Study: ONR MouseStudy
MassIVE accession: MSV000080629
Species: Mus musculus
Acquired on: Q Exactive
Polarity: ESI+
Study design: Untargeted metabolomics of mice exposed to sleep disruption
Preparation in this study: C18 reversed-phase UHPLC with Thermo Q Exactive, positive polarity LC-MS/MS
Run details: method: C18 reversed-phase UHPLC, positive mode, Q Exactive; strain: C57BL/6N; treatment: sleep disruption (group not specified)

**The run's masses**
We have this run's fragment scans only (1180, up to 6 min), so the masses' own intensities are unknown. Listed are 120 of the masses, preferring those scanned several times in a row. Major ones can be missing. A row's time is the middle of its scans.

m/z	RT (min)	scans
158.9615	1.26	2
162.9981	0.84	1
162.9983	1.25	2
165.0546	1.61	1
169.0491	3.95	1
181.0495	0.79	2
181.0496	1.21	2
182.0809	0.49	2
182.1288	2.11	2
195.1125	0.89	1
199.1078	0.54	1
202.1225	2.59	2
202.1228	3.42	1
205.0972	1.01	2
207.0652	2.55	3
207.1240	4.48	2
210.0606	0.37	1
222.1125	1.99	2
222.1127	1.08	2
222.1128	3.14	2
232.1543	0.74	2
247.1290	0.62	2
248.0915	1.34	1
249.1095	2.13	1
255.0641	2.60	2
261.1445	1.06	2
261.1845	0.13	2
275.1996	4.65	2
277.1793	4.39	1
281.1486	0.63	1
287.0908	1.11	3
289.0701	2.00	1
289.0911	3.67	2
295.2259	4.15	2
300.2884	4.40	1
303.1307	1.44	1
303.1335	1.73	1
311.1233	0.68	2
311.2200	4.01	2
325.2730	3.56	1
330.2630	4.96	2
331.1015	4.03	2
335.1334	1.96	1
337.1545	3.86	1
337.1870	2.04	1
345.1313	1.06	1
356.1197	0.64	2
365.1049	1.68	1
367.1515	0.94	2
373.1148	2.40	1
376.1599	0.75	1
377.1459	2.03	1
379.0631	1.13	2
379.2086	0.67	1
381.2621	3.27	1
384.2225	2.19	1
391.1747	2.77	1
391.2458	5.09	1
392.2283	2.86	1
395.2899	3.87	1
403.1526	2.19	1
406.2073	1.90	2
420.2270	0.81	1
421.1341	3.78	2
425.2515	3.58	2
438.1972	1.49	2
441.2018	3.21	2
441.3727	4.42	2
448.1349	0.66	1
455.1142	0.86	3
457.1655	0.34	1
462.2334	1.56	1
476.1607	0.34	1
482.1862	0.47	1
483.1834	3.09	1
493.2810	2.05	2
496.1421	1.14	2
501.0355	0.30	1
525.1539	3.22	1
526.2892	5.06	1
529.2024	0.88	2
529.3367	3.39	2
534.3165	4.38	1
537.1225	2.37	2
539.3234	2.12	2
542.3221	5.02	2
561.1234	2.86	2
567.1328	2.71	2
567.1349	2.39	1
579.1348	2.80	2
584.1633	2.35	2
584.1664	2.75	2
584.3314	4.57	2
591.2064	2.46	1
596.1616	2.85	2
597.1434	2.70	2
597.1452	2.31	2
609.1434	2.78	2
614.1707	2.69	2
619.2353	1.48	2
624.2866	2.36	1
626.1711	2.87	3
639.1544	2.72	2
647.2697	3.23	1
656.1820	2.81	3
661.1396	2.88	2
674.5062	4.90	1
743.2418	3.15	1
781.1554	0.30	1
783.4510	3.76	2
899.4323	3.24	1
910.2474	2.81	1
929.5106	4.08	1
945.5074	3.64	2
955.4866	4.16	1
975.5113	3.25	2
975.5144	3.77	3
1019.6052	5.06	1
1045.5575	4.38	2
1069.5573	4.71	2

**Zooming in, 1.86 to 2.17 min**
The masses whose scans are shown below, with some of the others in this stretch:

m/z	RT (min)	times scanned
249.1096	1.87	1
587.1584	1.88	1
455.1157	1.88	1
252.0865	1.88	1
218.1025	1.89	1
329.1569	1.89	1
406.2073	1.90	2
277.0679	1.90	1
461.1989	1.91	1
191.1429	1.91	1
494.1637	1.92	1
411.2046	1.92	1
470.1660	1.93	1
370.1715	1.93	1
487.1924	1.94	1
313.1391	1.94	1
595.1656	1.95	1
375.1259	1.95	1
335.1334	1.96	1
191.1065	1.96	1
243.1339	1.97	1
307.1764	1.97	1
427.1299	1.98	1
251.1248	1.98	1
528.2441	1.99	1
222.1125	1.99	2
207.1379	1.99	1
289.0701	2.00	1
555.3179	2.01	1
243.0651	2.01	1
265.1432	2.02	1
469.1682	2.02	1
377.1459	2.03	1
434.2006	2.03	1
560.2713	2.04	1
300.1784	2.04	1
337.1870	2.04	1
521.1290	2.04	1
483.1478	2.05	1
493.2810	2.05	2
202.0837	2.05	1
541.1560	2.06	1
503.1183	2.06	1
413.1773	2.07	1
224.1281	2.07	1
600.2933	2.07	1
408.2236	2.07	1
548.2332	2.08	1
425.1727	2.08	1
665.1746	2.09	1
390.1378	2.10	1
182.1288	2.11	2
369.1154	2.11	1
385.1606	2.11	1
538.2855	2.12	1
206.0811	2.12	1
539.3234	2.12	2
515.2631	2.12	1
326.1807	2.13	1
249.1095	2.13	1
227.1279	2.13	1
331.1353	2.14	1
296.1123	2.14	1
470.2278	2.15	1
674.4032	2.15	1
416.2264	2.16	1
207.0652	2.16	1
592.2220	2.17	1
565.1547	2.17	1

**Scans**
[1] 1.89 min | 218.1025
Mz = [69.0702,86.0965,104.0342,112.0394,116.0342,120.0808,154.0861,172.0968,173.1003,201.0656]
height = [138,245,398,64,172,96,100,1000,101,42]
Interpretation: C9H16NO5+; most likely C9H15NO5 as [M+H]+. No structure assigned. Confidence 0.98. Class: Carboxylic acids and derivatives.
Candidates for C9H15NO5 [M+H]+, with the chance of each:
- 2-[(2-carboxyacetyl)amino]-3-methylpentanoic acid, CCC(C)C(NC(=O)CC(=O)O)C(=O)O (in silico) (19%)
- not listed (81%)

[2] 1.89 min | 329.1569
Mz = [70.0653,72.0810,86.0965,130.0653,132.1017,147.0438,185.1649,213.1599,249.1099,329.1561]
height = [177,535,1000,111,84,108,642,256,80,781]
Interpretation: Fragments with one fitting formula: 130.0653 C9H8N+, 86.0965 C5H12N+, 72.0810 C4H10N+, 70.0653 C4H8N+. Commonly read as 86.0965 (leucine or isoleucine immonium), 70.0653 (proline immonium), though other structures fit.

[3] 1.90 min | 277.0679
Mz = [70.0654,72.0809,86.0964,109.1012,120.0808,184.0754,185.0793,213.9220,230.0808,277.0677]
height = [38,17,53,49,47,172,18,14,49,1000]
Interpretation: Fragments with one fitting formula: 109.1012 C8H13+, 86.0964 C5H12N+, 72.0809 C4H10N+, 70.0654 C4H8N+. Commonly read as 70.0654 (proline immonium), though other structures fit.

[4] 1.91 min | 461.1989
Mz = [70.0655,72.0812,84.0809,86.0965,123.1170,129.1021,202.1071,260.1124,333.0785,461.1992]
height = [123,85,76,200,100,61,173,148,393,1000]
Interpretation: Fragments with one fitting formula: 123.1170 C9H15+, 86.0965 C5H12N+, 84.0809 C5H10N+, 72.0812 C4H10N+, 70.0655 C4H8N+. Commonly read as 86.0965 (leucine or isoleucine immonium), 84.0809 (lysine or pipecolate immonium), 70.0655 (proline immonium), though other structures fit.

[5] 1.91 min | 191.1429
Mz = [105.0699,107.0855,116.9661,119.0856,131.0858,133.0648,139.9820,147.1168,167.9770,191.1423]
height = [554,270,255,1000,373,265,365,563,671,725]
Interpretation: Ion formula C13H19O+; adduct and structure open. Confidence 1.00.
Candidates for C13H18O [M+H]+, with the chance of each:
- 4-[(E)-but-2-enylidene]-3,5,5-trimethylcyclohex-2-en-1-one, CC=CC=C1C(C)=CC(=O)CC1(C)C (8%)
- 4,4,9-trimethyl-8-methylidenebicyclo[3.3.1]non-6-en-2-one, C=C1C=CC2C(C)C1C(=O)CC2(C)C (4%)
- not listed (88%)

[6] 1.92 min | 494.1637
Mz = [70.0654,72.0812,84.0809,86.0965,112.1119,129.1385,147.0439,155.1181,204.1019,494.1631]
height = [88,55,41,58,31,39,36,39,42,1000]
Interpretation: Formula candidates: C17H29N5O10P+, score 0.09. Fragments with one fitting formula: 129.1385 C7H17N2+, 86.0965 C5H12N+, 84.0809 C5H10N+, 72.0812 C4H10N+, 70.0654 C4H8N+. Commonly read as 86.0965 (leucine or isoleucine immonium), 84.0809 (lysine or pipecolate immonium), 70.0654 (proline immonium), though other structures fit.

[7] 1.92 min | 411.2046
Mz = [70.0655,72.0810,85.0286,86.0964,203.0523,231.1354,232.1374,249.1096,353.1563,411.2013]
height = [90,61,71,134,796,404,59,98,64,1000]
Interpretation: Fragments with one fitting formula: 86.0964 C5H12N+, 85.0286 C4H5O2+, 72.0810 C4H10N+, 70.0655 C4H8N+. Commonly read as 86.0964 (leucine or isoleucine immonium), though other structures fit.

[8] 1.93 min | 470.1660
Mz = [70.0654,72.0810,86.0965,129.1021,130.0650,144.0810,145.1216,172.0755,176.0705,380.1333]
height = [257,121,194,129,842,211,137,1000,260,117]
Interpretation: C21H28NO11+; most likely C21H27NO11 as [M+H]+. No structure assigned. Confidence 0.98.

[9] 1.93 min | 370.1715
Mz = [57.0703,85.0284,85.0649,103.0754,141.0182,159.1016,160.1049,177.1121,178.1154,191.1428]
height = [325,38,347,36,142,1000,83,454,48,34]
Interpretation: C14H28NO10+; most likely C14H24O10 as [M+NH4]+. No structure assigned. Confidence 0.99.

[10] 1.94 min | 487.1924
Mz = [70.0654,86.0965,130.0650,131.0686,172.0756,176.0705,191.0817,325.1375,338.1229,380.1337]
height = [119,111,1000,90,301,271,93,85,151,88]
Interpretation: Appears at about the same time as scan 8, and the two masses fit one molecule, C21H27NO11, as [M+H]+ there and [M+NH4]+ here. So this ion is probably C21H31N2O11+.

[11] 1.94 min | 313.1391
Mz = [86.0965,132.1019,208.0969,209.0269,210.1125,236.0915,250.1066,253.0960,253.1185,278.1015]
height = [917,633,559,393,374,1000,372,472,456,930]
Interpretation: Ion formula probably C14H21N2O6+. Confidence 0.76.

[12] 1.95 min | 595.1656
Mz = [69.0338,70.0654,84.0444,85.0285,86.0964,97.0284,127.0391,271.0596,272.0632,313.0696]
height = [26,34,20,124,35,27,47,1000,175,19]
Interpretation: Peaks explained: 271.0596 C15H11O5+, 85.0285 C4H5O2+. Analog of RH-Mpap (COc1cc(O)c2c(=O)c(OC3OC(CO)C(O)C(O)C3OC3OC(CO)C(O)C(O)C3O)c(-c3ccc(O)c(O)c3)oc2c1); mass difference -46.0055, -CH2O2. So [M+H]+ of C27H30O15.

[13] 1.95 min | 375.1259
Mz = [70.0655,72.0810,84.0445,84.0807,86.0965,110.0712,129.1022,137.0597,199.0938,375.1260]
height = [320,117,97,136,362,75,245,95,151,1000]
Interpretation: Elutes with scan 9, and together they fit one molecule, C14H24O10, as [M+NH4]+ there and [M+Na]+ here. Going by this scan only: Formula candidates: C12H19N6O8+, score 0.16. Neutral losses: C6H8O6 to 199.0938. Fragments with one fitting formula: 86.0965 C5H12N+, 84.0807 C5H10N+, 84.0445 C4H6NO+, 72.0810 C4H10N+, 70.0655 C4H8N+. Commonly read as 86.0965 (leucine or isoleucine immonium), 84.0807 (lysine or pipecolate immonium), 84.0445 (glutamate or glutamine fragment), though other structures fit.

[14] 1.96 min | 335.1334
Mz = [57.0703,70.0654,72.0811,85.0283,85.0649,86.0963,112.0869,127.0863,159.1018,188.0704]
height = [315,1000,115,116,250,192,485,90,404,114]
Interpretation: Elutes with scan 9, and the two masses fit one molecule, C14H24O10, as [M+NH4]+ there and [M+H-H2O]+ here. From this scan alone: Formula candidates: C15H19N4O5+, score 0.12. Neutral losses: C6H8O6 to 159.1018. Fragments with one fitting formula: 159.1018 C8H15O3+, 86.0963 C5H12N+, 85.0649 C5H9O+, 70.0654 C4H8N+, 57.0703 C4H9+. Commonly read as 86.0963 (leucine or isoleucine immonium), 70.0654 (proline immonium), though other structures fit.

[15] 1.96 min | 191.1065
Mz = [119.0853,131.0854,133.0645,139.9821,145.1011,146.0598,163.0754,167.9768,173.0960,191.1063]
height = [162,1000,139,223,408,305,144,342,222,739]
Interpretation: Ion formula C12H15O2+; adduct and structure open. Confidence 1.00.

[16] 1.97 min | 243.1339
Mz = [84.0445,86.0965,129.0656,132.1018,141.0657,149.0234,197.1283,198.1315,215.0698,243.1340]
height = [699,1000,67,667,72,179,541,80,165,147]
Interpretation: Assigned product ions: 132.1018 C6H14NO2+, 86.0965 C5H12N+, 84.0445 C4H6NO+. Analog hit: Pyroglutamylvaline | CC(C)C(NC(=O)C1CCC(=O)N1)C(=O)O | [M+H]+ | delta +14.0157 | +CH2. Likely C11H18N2O4, observed as [M+H]+. Likely change: one more CH2 (methylated form or homolog). The formula is firmer than the structure.

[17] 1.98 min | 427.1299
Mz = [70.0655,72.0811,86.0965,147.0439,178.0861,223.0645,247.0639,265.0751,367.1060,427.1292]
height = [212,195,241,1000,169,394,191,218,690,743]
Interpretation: Fragments with one fitting formula: 86.0965 C5H12N+, 72.0811 C4H10N+, 70.0655 C4H8N+. Commonly read as 86.0965 (leucine or isoleucine immonium), 70.0655 (proline immonium), though other structures fit.

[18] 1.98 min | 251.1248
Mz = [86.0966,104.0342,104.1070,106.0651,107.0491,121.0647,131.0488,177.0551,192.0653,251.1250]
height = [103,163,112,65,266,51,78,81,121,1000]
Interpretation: Fragments with one fitting formula: 106.0651 C7H8N+, 104.1070 C5H14NO+, 104.0342 C3H6NO3+, 86.0966 C5H12N+. Commonly read as 104.1070 (choline), 86.0966 (leucine or isoleucine immonium), though other structures fit.

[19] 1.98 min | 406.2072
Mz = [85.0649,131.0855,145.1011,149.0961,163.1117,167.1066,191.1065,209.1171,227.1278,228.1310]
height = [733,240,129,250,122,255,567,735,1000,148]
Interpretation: Putatively 12:4+3O fatty acyl hexoside (C18H28O9, [M+NH4]+): O=C(O)CC1CCC(=O)C1CC=CCCOC1OC(CO)C(O)C(O)C1O Isomers are not excluded.

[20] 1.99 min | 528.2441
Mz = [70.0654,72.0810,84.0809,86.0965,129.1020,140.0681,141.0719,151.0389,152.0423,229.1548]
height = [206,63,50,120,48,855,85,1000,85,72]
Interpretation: Fragments with one fitting formula: 86.0965 C5H12N+, 84.0809 C5H10N+, 72.0810 C4H10N+, 70.0654 C4H8N+. Commonly read as 70.0654 (proline immonium), though other structures fit.

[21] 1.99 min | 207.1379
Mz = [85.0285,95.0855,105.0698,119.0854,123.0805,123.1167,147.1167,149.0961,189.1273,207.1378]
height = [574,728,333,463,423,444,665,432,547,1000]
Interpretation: Fragment formulas: 147.1167 C11H15+, 95.0855 C7H11+, 85.0285 C4H5O2+. Ion formula C13H19O2+; adduct and structure open. Confidence 1.00.

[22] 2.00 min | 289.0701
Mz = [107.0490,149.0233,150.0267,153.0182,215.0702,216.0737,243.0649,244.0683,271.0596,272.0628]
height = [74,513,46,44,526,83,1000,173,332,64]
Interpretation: Assigned product ions: 271.0596 C15H11O5+, 243.0649 C14H11O4+, 215.0702 C13H11O3+, 149.0233 C8H5O3+. [M+H]+ of C15H12O6; best candidate, uncertain: Dihydrokaempferol, O=C1c2c(O)cc(O)cc2OC(c2ccc(O)cc2)C1O. Confidence 0.59. Class: Flavonoids.
Candidates for C15H12O6 [M+H]+, with the chance of each:
- Dihydrokaempferol, O=C1c2c(O)cc(O)cc2OC(c2ccc(O)cc2)C1O (59%)
- not listed (41%)

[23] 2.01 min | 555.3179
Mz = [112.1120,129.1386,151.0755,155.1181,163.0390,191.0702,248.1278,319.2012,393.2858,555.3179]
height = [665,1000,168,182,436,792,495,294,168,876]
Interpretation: C30H43N4O6+; most likely C30H42N4O6 as [M+H]+. No structure assigned. Confidence 0.95.

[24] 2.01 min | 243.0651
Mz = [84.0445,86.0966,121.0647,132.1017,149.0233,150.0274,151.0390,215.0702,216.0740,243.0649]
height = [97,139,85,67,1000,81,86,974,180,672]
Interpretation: Neutral losses: CO to 215.0702. Fragments with one fitting formula: 86.0966 C5H12N+, 84.0445 C4H6NO+.

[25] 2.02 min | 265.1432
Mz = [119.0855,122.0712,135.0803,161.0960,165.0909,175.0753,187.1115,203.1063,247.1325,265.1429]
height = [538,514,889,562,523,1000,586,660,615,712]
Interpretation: Ion formula C15H21O4+; adduct and structure open. Confidence 1.00.

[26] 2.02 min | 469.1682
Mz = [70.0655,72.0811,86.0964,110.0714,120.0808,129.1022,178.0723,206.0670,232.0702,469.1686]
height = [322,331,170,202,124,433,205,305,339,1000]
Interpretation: Fragments with one fitting formula: 120.0808 C8H10N+, 86.0964 C5H12N+, 72.0811 C4H10N+, 70.0655 C4H8N+. Commonly read as 120.0808 (phenylalanine immonium), 86.0964 (leucine or isoleucine immonium), 70.0655 (proline immonium), though other structures fit.

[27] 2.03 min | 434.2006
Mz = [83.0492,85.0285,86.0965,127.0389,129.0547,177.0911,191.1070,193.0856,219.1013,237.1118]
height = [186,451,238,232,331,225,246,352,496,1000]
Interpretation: Ion formula C19H32NO10+; adduct and structure open. Confidence 0.96.

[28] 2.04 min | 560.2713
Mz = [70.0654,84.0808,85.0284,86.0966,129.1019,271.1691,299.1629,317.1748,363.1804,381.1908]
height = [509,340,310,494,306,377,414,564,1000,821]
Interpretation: Fragments with one fitting formula: 86.0966 C5H12N+, 85.0284 C4H5O2+, 84.0808 C5H10N+, 70.0654 C4H8N+. Commonly read as 86.0966 (leucine or isoleucine immonium), 84.0808 (lysine or pipecolate immonium), 70.0654 (proline immonium), though other structures fit.

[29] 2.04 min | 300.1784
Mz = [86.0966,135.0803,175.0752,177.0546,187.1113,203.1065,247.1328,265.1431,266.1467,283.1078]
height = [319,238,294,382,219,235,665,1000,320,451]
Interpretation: Ion formula probably C15H26NO5+. This scan alone may not settle the call. Confidence 0.60.

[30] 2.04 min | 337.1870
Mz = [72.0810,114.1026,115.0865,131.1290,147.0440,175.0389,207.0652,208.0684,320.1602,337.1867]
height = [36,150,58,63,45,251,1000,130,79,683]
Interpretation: [M+H]+ of C16H24N4O4; best candidate, uncertain: Sinapoylagmatine, COc1cc(C=CC(=O)NCCCCN=C(N)N)cc(OC)c1O. Confidence 0.64. Class: Cinnamic acids and derivatives.
Candidates for C16H24N4O4 [M+H]+, with the chance of each:
- Sinapoylagmatine, COc1cc(C=CC(=O)NCCCCN=C(N)N)cc(OC)c1O (64%)
- not listed (36%)

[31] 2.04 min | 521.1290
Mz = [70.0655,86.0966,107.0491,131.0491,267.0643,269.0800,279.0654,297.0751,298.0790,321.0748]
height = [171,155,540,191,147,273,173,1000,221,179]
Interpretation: Formula candidates: C25H21N4O9+, score 0.12. Fragments with one fitting formula: 107.0491 C7H7O+, 86.0966 C5H12N+, 70.0655 C4H8N+. Commonly read as 86.0966 (leucine or isoleucine immonium), 70.0655 (proline immonium), though other structures fit.

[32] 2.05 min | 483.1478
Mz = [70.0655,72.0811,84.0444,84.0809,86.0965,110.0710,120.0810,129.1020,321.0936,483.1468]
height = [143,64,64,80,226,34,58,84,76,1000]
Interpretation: Neutral losses: C6H10O5 to 321.0936. Fragments with one fitting formula: 86.0965 C5H12N+, 84.0809 C5H10N+, 84.0444 C4H6NO+, 72.0811 C4H10N+, 70.0655 C4H8N+. Commonly read as 86.0965 (leucine or isoleucine immonium), 84.0809 (lysine or pipecolate immonium), 84.0444 (glutamate or glutamine fragment), though other structures fit.

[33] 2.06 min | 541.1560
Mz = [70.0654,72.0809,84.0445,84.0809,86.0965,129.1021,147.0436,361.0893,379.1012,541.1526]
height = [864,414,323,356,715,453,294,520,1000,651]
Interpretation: Fragments with one fitting formula: 86.0965 C5H12N+, 84.0809 C5H10N+, 84.0445 C4H6NO+, 72.0809 C4H10N+, 70.0654 C4H8N+. Commonly read as 86.0965 (leucine or isoleucine immonium), 84.0809 (lysine or pipecolate immonium), 84.0445 (glutamate or glutamine fragment), though other structures fit.

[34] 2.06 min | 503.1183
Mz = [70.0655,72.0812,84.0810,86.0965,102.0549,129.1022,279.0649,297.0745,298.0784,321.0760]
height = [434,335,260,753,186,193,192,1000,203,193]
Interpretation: Fragments with one fitting formula: 102.0549 C4H8NO2+, 86.0965 C5H12N+, 84.0810 C5H10N+, 72.0812 C4H10N+, 70.0655 C4H8N+. Commonly read as 86.0965 (leucine or isoleucine immonium), 84.0810 (lysine or pipecolate immonium), 70.0655 (proline immonium), though other structures fit.

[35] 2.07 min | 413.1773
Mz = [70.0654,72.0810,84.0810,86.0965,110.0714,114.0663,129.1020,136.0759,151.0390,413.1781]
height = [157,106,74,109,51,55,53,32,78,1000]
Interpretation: Fragments with one fitting formula: 136.0759 C8H10NO+, 86.0965 C5H12N+, 84.0810 C5H10N+, 72.0810 C4H10N+, 70.0654 C4H8N+. Commonly read as 136.0759 (tyrosine immonium), 84.0810 (lysine or pipecolate immonium), 70.0654 (proline immonium), though other structures fit.

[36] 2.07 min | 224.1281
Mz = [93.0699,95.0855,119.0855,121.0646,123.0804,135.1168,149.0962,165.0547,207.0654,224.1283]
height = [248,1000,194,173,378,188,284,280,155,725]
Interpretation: Ion formula probably C12H18NO3+. Confidence 0.80.

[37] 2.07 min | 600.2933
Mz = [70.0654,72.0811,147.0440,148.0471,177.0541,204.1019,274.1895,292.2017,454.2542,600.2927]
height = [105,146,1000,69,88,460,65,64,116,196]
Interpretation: Assigned ions: 204.1019 C12H14NO2+, 147.0440 C9H7O2+. C31H42N3O9+; most likely C31H41N3O9 as [M+H]+. No structure assigned. Confidence 0.96. Class: Organooxygen compounds.

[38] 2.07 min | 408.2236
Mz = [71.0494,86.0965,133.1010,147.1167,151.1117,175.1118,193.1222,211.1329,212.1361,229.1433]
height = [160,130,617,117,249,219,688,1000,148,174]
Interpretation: C18H34NO9+; most likely C18H30O9 as [M+NH4]+. No structure assigned. Confidence 0.97. Class: Fatty Acyls.
Candidates for C18H30O9 [M+NH4]+, with the chance of each:
- 11-hydroxy-9,10-dihydrojasmonic acid 11-glucoside, CC(CCCC1C(=O)CCC1CC(=O)O)OC1OC(CO)C(O)C(O)C1O (15%)
- not listed (85%)

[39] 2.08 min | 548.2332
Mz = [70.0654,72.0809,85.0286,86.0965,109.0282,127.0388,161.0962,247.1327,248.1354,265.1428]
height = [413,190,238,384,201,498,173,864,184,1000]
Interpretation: Ion formula C24H38NO13+; adduct and structure open. Confidence 0.99.

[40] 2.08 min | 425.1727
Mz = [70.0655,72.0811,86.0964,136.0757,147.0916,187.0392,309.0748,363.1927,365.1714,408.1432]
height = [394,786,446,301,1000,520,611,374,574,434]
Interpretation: Ion formula probably C23H25N2O6+. This scan alone may not settle the call. Confidence 0.68.

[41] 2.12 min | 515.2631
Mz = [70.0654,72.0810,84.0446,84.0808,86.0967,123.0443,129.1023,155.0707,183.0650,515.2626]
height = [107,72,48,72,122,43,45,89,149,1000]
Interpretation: Tentatively O=C1C2c3cc(ccc3OC2c2ccc(O)cc2)C2CC(O)=NCCCN1CCCCNCCCN2 or a related isomer (C28H36N4O4, [M+Na]+). Another ion of the same compound would help confirm this. Confidence 0.51.

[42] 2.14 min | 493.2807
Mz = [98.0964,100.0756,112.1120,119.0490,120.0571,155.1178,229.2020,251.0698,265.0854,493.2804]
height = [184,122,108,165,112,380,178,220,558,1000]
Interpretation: Elutes with scan 41, and together they fit one molecule, C28H36N4O4, as [M+Na]+ there and [M+H]+ here. Assigned product ions: 265.0854 C17H13O3+, 155.1178 C8H15N2O+. Tentatively O=C1C2c3cc(ccc3OC2c2ccc(O)cc2)C2CC(O)=NCCCN1CCCCNCCCN2 or a related isomer (C28H36N4O4, [M+H]+). Confidence 0.52. Class: 2-arylbenzofuran flavonoids.
Candidates for C28H36N4O4 [M+H]+, with the chance of each:
- O=C1C2c3cc(ccc3OC2c2ccc(O)cc2)C2CC(O)=NCCCN1CCCCNCCCN2 (35%)
- O=C1CC2NCCCNCCCCN(CCCN1)C(=O)C=Cc1ccc(O)c(c1)Oc1ccc2cc1 (12%)
- O=C1CC2NCCCNCCCCN(CCCN1)C(=O)C1c3c(cccc32)OC1c1ccc(O)cc1 (11%)
- O=C1CC2NCCCCNCCCN(CCCN1)C(=O)C1c3cc2ccc3OC1c1ccc(O)cc1 (6%)
- not listed (36%)

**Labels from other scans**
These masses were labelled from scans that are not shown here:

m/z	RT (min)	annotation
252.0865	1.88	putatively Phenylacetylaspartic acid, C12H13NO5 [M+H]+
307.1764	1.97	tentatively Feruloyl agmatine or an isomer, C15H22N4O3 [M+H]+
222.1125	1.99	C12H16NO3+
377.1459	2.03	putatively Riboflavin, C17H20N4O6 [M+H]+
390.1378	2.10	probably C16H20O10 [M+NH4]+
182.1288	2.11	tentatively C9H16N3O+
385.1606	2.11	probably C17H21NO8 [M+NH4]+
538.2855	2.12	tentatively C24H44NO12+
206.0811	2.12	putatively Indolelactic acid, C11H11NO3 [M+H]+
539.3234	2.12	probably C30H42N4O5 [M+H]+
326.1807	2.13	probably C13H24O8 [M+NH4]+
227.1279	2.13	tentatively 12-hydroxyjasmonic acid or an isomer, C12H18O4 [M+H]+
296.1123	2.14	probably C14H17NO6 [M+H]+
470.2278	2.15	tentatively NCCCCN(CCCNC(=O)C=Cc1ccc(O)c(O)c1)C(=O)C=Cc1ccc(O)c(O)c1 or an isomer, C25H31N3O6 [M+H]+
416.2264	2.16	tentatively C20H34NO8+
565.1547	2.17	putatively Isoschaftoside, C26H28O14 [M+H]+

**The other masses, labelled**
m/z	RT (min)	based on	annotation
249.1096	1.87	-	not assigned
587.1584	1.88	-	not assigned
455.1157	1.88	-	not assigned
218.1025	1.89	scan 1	probably C9H15NO5 [M+H]+
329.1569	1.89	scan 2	not assigned
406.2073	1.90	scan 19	putatively 12:4+3O fatty acyl hexoside or an isomer, C18H28O9 [M+NH4]+
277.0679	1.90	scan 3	not assigned
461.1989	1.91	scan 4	not assigned
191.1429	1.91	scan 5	C13H19O+
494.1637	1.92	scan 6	not assigned
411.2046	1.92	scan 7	not assigned
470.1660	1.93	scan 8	probably C21H27NO11 [M+H]+
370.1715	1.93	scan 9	probably C14H24O10 [M+NH4]+
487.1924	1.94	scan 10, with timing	probably [M+NH4]+ of the molecule that gives 470.1660 (C21H27NO11)
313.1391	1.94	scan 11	tentatively C14H21N2O6+
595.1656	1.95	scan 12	probably C27H30O15 [M+H]+
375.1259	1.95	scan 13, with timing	probably [M+Na]+ of the molecule that gives 370.1715 (C14H24O10)
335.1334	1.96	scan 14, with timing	probably [M+H-H2O]+ of the molecule that gives 370.1715 (C14H24O10)
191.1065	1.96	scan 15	C12H15O2+
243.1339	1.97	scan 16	probably C11H18N2O4 [M+H]+
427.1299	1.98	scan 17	not assigned
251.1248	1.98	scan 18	not assigned
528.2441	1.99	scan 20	not assigned
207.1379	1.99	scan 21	C13H19O2+
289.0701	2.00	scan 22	tentatively Dihydrokaempferol, C15H12O6 [M+H]+
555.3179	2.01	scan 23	probably C30H42N4O6 [M+H]+
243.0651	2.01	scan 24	not assigned
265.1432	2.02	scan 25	C15H21O4+
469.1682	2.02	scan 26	not assigned
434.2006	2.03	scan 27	C19H32NO10+
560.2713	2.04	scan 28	not assigned
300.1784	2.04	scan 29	tentatively C15H26NO5+
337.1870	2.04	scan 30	tentatively Sinapoylagmatine, C16H24N4O4 [M+H]+
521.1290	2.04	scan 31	not assigned
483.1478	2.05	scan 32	not assigned
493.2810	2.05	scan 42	tentatively O=C1C2c3cc(ccc3OC2c2ccc(O)cc2)C2CC(O)=NCCCN1CCCCNCCCN2 or an isomer, C28H36N4O4 [M+H]+
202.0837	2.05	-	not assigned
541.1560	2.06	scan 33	not assigned
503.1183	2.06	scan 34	not assigned
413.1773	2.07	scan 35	not assigned
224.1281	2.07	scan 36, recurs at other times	tentatively C12H18NO3+ (perhaps background, or a peak's tail)
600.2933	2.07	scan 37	probably C31H41N3O9 [M+H]+
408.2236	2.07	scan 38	probably C18H30O9 [M+NH4]+
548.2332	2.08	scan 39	C24H38NO13+
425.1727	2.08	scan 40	tentatively C23H25N2O6+
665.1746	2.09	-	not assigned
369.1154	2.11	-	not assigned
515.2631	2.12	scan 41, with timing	probably [M+Na]+ of the molecule that gives 493.2810 (C28H36N4O4)
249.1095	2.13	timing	probably [M+Na]+ of the molecule that gives 227.1279 (tentatively 12-hydroxyjasmonic acid or an isomer)
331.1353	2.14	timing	probably [M+Na]+ of the molecule that gives 326.1807 (C13H24O8)
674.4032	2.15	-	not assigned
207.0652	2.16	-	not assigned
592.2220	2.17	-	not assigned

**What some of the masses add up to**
- At 1.93 min, 2 masses probably come from one molecule, C21H27NO11: 470.1660 [M+H]+ and 487.1924 [M+NH4]+.
- At 1.93 min, 3 masses probably come from one molecule, C14H24O10: 370.1715 [M+NH4]+, 375.1259 [M+Na]+ and 335.1334 [M+H-H2O]+.
- At 2.05 min, 2 masses probably come from one molecule, tentatively O=C1C2c3cc(ccc3OC2c2ccc(O)cc2)C2CC(O)=NCCCN1CCCCNCCCN2 or an isomer (C28H36N4O4): 493.2810 [M+H]+ and 515.2631 [M+Na]+.
- At 2.13 min, 2 masses probably come from one molecule, C13H24O8: 326.1807 [M+NH4]+ and 331.1353 [M+Na]+.
- At 2.13 min, 2 masses probably come from one molecule, tentatively 12-hydroxyjasmonic acid or an isomer (C12H18O4): 227.1279 [M+H]+ and 249.1095 [M+Na]+.